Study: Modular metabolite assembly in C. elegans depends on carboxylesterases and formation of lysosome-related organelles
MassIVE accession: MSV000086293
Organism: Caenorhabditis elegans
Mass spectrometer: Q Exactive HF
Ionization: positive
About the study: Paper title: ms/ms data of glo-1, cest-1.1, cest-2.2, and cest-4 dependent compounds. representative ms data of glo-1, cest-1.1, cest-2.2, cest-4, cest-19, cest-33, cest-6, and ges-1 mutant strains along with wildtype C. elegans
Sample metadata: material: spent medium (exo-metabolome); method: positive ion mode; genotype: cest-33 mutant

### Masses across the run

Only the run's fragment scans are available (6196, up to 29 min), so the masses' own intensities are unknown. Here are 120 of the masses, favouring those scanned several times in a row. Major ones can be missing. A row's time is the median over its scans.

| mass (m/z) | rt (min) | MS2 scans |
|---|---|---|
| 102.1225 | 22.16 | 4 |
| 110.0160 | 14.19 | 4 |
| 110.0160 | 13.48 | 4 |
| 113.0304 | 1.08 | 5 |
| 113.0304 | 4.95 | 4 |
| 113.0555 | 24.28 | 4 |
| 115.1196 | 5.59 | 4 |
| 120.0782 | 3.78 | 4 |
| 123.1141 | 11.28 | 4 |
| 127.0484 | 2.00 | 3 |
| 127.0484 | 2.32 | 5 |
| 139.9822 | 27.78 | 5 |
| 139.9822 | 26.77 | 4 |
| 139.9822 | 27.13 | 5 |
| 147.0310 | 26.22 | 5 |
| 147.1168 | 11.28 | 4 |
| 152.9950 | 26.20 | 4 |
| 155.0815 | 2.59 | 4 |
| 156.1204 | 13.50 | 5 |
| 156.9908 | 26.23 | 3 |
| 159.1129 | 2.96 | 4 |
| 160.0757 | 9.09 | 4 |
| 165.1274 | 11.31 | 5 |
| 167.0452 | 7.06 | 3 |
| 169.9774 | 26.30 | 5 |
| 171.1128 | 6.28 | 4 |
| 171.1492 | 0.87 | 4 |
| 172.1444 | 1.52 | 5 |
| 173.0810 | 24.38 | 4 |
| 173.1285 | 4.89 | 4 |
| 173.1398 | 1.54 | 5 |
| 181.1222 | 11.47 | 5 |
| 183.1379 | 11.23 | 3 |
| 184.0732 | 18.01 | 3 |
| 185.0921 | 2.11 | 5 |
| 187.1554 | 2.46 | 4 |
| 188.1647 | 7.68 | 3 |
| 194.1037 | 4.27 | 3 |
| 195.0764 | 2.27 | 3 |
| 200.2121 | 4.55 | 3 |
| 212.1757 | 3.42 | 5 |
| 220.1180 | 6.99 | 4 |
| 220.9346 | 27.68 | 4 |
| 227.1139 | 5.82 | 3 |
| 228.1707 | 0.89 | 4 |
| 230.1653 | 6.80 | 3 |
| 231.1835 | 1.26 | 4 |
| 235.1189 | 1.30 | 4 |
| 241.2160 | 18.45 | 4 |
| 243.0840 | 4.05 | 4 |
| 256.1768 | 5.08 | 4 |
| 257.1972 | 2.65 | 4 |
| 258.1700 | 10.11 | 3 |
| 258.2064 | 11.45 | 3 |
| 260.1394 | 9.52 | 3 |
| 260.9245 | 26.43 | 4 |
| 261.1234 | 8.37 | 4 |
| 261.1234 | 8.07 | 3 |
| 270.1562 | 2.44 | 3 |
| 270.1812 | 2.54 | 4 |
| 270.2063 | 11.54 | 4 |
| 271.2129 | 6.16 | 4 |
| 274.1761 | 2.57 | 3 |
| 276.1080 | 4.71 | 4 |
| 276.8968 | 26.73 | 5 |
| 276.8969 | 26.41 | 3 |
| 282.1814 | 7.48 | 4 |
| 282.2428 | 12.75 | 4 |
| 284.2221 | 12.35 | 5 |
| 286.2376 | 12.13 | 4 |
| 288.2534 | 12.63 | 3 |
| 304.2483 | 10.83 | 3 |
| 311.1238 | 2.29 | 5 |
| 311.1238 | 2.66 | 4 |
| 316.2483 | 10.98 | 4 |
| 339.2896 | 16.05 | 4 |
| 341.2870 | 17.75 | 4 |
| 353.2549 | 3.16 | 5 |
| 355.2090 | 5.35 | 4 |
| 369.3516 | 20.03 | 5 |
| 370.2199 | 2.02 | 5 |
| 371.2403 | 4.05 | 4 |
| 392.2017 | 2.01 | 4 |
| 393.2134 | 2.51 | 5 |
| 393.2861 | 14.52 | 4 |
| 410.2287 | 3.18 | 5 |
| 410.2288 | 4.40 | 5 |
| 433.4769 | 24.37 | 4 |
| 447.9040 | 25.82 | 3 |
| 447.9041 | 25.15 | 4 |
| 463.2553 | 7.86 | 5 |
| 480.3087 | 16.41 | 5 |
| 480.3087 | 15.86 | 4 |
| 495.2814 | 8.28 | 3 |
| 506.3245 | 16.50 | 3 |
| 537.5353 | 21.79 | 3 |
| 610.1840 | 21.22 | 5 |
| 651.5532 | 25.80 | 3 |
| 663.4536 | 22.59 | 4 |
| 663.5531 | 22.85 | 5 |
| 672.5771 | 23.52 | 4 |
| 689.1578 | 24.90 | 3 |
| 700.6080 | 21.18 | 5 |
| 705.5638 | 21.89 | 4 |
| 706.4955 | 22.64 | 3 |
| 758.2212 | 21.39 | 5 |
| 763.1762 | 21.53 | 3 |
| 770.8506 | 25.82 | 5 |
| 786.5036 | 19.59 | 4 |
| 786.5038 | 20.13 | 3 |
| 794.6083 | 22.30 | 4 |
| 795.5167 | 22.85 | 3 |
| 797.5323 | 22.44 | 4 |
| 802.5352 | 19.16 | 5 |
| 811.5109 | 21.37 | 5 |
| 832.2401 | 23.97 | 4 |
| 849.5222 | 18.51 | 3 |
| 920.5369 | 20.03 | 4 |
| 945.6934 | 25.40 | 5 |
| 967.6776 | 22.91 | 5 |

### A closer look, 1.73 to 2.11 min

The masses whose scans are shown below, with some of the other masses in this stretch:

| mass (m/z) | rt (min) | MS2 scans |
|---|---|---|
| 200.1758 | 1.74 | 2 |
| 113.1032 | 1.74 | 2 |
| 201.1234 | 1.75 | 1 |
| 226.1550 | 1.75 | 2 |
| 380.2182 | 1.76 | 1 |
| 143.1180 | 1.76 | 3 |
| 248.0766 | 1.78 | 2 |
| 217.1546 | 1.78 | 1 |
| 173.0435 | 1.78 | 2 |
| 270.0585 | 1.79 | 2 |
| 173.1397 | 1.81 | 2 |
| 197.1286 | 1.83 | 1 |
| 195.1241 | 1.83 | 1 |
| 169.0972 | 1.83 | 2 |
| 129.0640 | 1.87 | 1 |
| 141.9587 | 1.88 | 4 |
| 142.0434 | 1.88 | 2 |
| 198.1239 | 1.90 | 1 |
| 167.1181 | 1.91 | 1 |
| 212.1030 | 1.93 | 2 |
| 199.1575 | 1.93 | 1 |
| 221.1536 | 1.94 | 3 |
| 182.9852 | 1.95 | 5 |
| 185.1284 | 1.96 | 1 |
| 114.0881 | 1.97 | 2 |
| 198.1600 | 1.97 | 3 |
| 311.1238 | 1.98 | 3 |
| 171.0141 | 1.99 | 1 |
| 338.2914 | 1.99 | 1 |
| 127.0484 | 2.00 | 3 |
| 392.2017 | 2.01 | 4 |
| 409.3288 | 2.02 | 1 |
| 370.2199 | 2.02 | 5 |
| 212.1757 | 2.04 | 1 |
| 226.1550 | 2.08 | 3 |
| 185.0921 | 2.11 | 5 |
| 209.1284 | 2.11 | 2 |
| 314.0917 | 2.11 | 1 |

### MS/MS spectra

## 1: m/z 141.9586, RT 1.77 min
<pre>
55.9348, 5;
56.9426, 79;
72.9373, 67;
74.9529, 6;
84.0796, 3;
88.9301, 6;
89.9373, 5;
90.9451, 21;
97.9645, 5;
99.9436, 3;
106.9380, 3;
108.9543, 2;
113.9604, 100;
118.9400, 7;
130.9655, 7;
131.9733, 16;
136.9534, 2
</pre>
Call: Reads as inorganic or metal-containing ion. Estimated probability 0.80.

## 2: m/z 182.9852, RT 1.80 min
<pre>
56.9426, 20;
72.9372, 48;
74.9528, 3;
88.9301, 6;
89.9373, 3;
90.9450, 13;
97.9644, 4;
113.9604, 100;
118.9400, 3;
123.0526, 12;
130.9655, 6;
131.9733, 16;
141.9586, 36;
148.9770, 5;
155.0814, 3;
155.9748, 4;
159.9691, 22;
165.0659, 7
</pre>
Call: Reads as inorganic or metal-containing ion. Estimated probability 0.80.

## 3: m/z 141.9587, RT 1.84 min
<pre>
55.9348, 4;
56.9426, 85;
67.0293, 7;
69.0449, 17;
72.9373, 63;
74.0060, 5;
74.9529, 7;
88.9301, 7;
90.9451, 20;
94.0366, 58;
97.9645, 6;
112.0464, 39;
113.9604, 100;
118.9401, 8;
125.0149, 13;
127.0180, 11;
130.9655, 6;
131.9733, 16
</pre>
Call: Reads as inorganic or metal-containing ion. Estimated probability 0.80.

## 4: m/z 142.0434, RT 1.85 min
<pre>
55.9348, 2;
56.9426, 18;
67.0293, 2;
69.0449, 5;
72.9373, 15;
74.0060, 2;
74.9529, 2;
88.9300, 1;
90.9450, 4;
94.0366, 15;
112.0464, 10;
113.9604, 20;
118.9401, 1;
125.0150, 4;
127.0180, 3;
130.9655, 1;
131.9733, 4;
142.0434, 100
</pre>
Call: By mass alone: 69.0449 C3H5N2+, 67.0293 C3H3N2+.

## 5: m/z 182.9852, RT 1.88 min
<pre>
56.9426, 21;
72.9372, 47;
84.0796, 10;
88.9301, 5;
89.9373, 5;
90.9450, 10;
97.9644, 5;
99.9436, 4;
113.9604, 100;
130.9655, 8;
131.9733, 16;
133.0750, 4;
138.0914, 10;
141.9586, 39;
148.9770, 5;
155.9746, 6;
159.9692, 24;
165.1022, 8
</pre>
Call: Reads as inorganic or metal-containing ion. Estimated probability 0.80.

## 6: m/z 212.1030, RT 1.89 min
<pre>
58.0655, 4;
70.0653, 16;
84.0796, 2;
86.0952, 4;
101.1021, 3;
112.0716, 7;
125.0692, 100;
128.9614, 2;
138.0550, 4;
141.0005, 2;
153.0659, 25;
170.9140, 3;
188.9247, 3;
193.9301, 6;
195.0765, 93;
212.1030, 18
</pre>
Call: Ion formula C9H14N3O3+; adduct and structure open. Another ion of the same compound would help confirm this. Estimated probability 0.96.
Peak formulas, by exact mass:
70.0653 C4H8N+ (C5H6N2O3 lost)
86.0952 C5H12N+ (C4H2N2O3 lost)
153.0659 C7H9N2O2+ (C2H5NO lost)
195.0765 C9H11N2O3+ (NH3 lost)
212.1030 precursor

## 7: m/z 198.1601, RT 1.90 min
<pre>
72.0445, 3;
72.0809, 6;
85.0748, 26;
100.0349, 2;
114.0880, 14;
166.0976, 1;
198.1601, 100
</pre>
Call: Ion formula probably C10H20N3O+. Another ion of the same compound would help confirm this. Estimated probability 0.88.
Peak formulas, by exact mass:
72.0445 C3H6NO+ (C7H14N2 lost)
72.0809 C4H10N+ (C6H10N2O lost)
85.0748 C4H9N2+ (C6H11NO lost)
198.1601 precursor

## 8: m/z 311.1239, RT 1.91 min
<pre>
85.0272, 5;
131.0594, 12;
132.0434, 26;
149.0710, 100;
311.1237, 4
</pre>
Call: C14H19N2O6+; most likely C14H18N2O6 as [M+H]+. No structure assigned. Estimated probability 0.86.
Peak formulas, by exact mass:
85.0272 C4H5O2+
131.0594 C8H7N2+ (C6H12O6 lost)
132.0434 C8H6NO+ (C6H13NO5 lost)
149.0710 C8H9N2O+ (C6H10O5 lost)
311.1237 precursor

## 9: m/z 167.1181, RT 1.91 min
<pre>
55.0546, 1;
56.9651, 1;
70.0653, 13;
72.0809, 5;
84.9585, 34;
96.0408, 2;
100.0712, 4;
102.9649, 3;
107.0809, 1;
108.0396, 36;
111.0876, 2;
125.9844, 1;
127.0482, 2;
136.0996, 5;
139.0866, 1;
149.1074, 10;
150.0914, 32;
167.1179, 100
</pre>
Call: C9H15N2O+; most likely C9H14N2O as [M+H]+. No structure assigned.

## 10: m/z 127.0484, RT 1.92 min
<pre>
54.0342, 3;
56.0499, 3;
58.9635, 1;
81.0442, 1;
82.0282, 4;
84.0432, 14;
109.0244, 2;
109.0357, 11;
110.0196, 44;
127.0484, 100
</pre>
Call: Losses from the precursor: HNCO to 84.0432. By mass alone: 82.0282 C4H4NO+.

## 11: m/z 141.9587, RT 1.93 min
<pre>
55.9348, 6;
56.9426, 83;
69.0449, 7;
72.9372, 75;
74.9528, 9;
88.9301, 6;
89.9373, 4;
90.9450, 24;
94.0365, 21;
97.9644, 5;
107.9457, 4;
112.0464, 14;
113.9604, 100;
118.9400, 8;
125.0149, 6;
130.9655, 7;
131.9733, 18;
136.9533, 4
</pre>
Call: Reads as inorganic or metal-containing ion. Estimated probability 0.80.

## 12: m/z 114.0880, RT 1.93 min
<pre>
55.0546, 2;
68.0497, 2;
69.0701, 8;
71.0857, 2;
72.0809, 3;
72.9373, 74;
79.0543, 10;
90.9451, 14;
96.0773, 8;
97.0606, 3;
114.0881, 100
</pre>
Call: Losses from the precursor: H2O to 96.0773.

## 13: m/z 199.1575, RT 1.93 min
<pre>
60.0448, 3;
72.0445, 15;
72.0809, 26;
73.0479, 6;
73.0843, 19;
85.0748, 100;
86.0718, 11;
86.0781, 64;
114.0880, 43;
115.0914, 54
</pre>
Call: Unassigned.

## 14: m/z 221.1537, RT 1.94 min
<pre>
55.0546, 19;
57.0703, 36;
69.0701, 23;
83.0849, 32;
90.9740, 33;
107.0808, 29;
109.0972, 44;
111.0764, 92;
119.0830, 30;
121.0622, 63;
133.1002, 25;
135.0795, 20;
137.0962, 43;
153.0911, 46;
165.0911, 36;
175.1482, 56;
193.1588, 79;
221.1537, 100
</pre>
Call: C14H21O2+; most likely C14H20O2 as [M+H]+. No structure assigned. Estimated probability 0.79.
Peak formulas, by exact mass:
55.0546 C4H7+ (C10H14O2 lost)
57.0703 C4H9+ (C10H12O2 lost)
69.0701 C5H9+ (C9H12O2 lost)
83.0849 C6H11+ (C8H10O2 lost)
133.1002 C10H13+ (C4H8O2 lost)
135.0795 C9H11O+ (C5H10O lost)
137.0962 C9H13O+ (C5H8O lost)
153.0911 C9H13O2+ (C5H8 lost)
165.0911 C10H13O2+ (C4H8 lost)
175.1482 C13H19+ (CH2O2 lost)
193.1588 C13H21O+ (CO lost)
221.1537 precursor
Possible structures for C14H20O2 [M+H]+ (probability):
2,6-Di-tert-butyl-1,4-benzoquinone, CC(C)(C)C1=CC(=O)C=C(C(C)(C)C)C1=O: 0.22
3,5-Di-tert-butyl-o-benzoquinone, CC(C)(C)C1=CC(=O)C(=O)C(C(C)(C)C)=C1: 0.07
CC(C)(C)C1=CC(=O)C(C(C)(C)C)=CC1=O: 0.05
none of these: 0.66

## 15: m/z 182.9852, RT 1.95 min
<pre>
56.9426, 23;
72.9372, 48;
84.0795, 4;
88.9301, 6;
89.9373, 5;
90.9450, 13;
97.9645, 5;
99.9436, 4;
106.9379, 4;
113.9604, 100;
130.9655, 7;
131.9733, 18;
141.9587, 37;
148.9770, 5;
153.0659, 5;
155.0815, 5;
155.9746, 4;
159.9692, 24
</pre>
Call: Reads as inorganic or metal-containing ion. Estimated probability 0.80.

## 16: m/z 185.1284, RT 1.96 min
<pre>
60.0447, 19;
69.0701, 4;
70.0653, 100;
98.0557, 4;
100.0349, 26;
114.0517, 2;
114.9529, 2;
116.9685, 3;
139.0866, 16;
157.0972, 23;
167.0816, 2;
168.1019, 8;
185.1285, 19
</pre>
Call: C9H17N2O2+; most likely C9H16N2O2 as [M+H]+. No structure assigned. Estimated probability 0.86.
Peak formulas, by exact mass:
60.0447 C2H6NO+ (C7H11NO lost)
69.0701 C5H9+ (C4H8N2O2 lost)
70.0653 C4H8N+ (C5H9NO2 lost)
139.0866 C7H11N2O+ (C2H6O lost)
157.0972 C7H13N2O2+ (C2H4 lost)
168.1019 C9H14NO2+ (NH3 lost)
185.1285 precursor

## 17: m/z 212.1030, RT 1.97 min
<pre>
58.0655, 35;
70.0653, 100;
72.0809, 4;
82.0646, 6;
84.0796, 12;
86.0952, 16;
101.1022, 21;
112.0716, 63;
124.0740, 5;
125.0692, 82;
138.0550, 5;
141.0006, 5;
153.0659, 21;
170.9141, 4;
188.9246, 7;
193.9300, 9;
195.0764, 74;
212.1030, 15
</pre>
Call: C9H14N3O3+; most likely C9H13N3O3 as [M+H]+. No structure assigned. Estimated probability 0.91. Likely class: Carboxylic acids and derivatives. A better scan would help confirm this.
Peak formulas, by exact mass:
58.0655 C3H8N+ (C6H6N2O3 lost)
70.0653 C4H8N+ (C5H6N2O3 lost)
82.0646 C5H8N+ (C4H6N2O3 lost)
84.0796 C5H10N+ (C4H4N2O3 lost)
86.0952 C5H12N+ (C4H2N2O3 lost)
138.0550 C7H8NO2+ (C2H6N2O lost)
153.0659 C7H9N2O2+ (C2H5NO lost)
195.0764 C9H11N2O3+ (NH3 lost)
212.1030 precursor
Possible structures for C9H13N3O3 [M+H]+ (probability):
NC(=O)CC1NC(=O)C2CCCN2C1=O (in silico): 0.10
none of these: 0.90

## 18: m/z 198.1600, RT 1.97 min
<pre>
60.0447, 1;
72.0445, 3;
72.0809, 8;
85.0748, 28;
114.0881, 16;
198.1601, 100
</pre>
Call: Ion formula probably C10H20N3O+. Another ion of the same compound would help confirm this. Estimated probability 0.85.
Peak formulas, by exact mass:
72.0445 C3H6NO+ (C7H14N2 lost)
72.0809 C4H10N+ (C6H10N2O lost)
85.0748 C4H9N2+ (C6H11NO lost)
198.1601 precursor

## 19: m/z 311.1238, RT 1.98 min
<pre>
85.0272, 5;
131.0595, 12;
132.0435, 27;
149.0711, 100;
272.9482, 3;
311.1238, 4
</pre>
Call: C14H19N2O6+; most likely C14H18N2O6 as [M+H]+. No structure assigned. Estimated probability 0.86.
Peak formulas, by exact mass:
85.0272 C4H5O2+
131.0595 C8H7N2+ (C6H12O6 lost)
132.0435 C8H6NO+ (C6H13NO5 lost)
149.0711 C8H9N2O+ (C6H10O5 lost)
311.1238 precursor

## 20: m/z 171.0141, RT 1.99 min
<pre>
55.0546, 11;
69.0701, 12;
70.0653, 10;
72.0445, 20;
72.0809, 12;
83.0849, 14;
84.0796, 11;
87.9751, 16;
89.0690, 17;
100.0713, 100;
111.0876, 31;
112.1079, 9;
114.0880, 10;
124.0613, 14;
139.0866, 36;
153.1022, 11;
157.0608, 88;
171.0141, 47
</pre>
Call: Not annotated.

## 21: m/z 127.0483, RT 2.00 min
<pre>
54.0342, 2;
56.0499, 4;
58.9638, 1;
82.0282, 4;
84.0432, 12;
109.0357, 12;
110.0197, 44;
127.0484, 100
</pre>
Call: Losses from the precursor: HNCO to 84.0432. By mass alone: 82.0282 C4H4NO+.

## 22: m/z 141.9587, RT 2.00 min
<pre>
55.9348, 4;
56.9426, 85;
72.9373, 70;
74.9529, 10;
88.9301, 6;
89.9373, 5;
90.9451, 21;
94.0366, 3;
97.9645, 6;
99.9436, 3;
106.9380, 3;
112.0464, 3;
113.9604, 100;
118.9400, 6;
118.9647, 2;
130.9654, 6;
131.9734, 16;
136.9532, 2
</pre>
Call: Reads as inorganic or metal-containing ion. Estimated probability 0.80.

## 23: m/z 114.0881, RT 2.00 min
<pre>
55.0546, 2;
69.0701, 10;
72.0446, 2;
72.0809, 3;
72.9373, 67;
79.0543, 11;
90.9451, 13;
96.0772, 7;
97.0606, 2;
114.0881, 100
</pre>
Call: Losses from the precursor: H2O to 96.0772.

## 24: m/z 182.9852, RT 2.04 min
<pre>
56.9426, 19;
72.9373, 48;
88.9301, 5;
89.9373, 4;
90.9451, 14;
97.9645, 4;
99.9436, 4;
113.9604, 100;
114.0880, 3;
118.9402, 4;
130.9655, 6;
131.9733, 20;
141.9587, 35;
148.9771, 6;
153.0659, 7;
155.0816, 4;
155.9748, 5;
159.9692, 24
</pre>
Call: Reads as inorganic or metal-containing ion. Estimated probability 0.80.

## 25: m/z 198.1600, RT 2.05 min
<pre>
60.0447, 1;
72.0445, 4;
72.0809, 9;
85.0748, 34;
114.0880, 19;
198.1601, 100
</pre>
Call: Ion formula probably C10H20N3O+. Another ion of the same compound would help confirm this. Estimated probability 0.83.
Peak formulas, by exact mass:
72.0445 C3H6NO+ (C7H14N2 lost)
72.0809 C4H10N+ (C6H10N2O lost)
85.0748 C4H9N2+ (C6H11NO lost)
198.1601 precursor

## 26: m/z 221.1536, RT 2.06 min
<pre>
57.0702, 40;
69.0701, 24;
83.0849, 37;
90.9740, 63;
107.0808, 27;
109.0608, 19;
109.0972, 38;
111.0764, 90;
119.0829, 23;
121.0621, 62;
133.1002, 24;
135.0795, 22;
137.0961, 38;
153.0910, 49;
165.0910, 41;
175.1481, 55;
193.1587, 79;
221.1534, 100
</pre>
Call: C14H21O2+; most likely C14H20O2 as [M+H]+. No structure assigned. Estimated probability 0.78.
Peak formulas, by exact mass:
57.0702 C4H9+ (C10H12O2 lost)
69.0701 C5H9+ (C9H12O2 lost)
83.0849 C6H11+ (C8H10O2 lost)
133.1002 C10H13+ (C4H8O2 lost)
135.0795 C9H11O+ (C5H10O lost)
137.0961 C9H13O+ (C5H8O lost)
153.0910 C9H13O2+ (C5H8 lost)
165.0910 C10H13O2+ (C4H8 lost)
175.1481 C13H19+ (CH2O2 lost)
193.1587 C13H21O+ (CO lost)
221.1534 precursor
Possible structures for C14H20O2 [M+H]+ (probability):
2,6-Di-tert-butyl-1,4-benzoquinone, CC(C)(C)C1=CC(=O)C=C(C(C)(C)C)C1=O: 0.22
3,5-Di-tert-butyl-o-benzoquinone, CC(C)(C)C1=CC(=O)C(=O)C(C(C)(C)C)=C1: 0.07
CC(C)(C)C1=CC(=O)C(C(C)(C)C)=CC1=O: 0.05
none of these: 0.66

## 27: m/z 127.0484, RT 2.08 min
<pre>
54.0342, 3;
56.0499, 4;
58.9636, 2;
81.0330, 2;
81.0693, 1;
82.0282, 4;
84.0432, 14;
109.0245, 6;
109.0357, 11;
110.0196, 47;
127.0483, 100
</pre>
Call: Losses from the precursor: HNCO to 84.0432. By mass alone: 82.0282 C4H4NO+.

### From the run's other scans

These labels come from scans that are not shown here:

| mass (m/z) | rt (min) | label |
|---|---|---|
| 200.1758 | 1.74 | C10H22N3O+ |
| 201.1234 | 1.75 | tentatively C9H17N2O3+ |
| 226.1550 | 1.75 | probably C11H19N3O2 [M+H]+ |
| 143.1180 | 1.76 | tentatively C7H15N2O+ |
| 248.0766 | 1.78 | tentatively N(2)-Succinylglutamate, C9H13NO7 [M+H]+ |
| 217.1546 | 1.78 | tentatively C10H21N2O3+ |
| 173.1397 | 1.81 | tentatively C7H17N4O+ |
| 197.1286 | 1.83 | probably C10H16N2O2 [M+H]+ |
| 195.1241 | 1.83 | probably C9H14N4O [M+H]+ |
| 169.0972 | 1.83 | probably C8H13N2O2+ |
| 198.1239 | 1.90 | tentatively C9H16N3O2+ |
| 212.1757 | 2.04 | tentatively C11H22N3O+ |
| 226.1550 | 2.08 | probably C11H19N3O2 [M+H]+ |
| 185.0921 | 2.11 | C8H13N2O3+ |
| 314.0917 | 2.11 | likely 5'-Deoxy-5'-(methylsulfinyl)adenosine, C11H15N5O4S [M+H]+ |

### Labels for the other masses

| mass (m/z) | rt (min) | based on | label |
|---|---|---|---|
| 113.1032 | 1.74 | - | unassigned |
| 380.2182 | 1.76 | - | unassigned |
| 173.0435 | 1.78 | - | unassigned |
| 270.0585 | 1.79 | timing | probably [M+Na]+ of the molecule that gives 248.0766 (tentatively N(2)-Succinylglutamate) |
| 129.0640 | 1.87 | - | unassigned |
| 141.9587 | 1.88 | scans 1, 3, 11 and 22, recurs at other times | probably an inorganic or metal-containing ion (perhaps background, or a peak's tail) |
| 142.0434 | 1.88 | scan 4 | unassigned |
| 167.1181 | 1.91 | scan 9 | probably C9H14N2O [M+H]+ |
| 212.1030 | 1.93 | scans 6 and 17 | probably C9H13N3O3 [M+H]+ |
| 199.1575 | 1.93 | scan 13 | unassigned |
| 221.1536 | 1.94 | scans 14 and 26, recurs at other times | probably C14H20O2 [M+H]+ (perhaps background, or a peak's tail) |
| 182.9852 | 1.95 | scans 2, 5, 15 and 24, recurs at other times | probably an inorganic or metal-containing ion (perhaps background, or a peak's tail) |
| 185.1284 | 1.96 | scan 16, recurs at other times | probably C9H16N2O2 [M+H]+ (perhaps background, or a peak's tail) |
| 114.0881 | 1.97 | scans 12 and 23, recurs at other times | unassigned (perhaps background, or a peak's tail) |
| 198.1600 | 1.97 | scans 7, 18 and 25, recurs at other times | tentatively C10H20N3O+ (perhaps background, or a peak's tail) |
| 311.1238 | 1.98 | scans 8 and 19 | probably C14H18N2O6 [M+H]+ |
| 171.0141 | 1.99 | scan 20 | unassigned |
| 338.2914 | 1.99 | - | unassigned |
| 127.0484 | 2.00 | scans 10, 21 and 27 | unassigned |
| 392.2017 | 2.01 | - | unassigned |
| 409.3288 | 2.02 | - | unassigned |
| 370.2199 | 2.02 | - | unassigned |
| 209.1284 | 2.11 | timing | probably [M+H-NH3]+ of the molecule that gives 226.1550 (C11H19N3O2) |

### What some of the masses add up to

- At 1.78 min, 2 masses probably come from one molecule, tentatively N(2)-Succinylglutamate (C9H13NO7): 248.0766 [M+H]+ and 270.0585 [M+Na]+.
- At 2.08 min, 2 masses probably come from one molecule, C11H19N3O2: 226.1550 [M+H]+ and 209.1284 [M+H-NH3]+.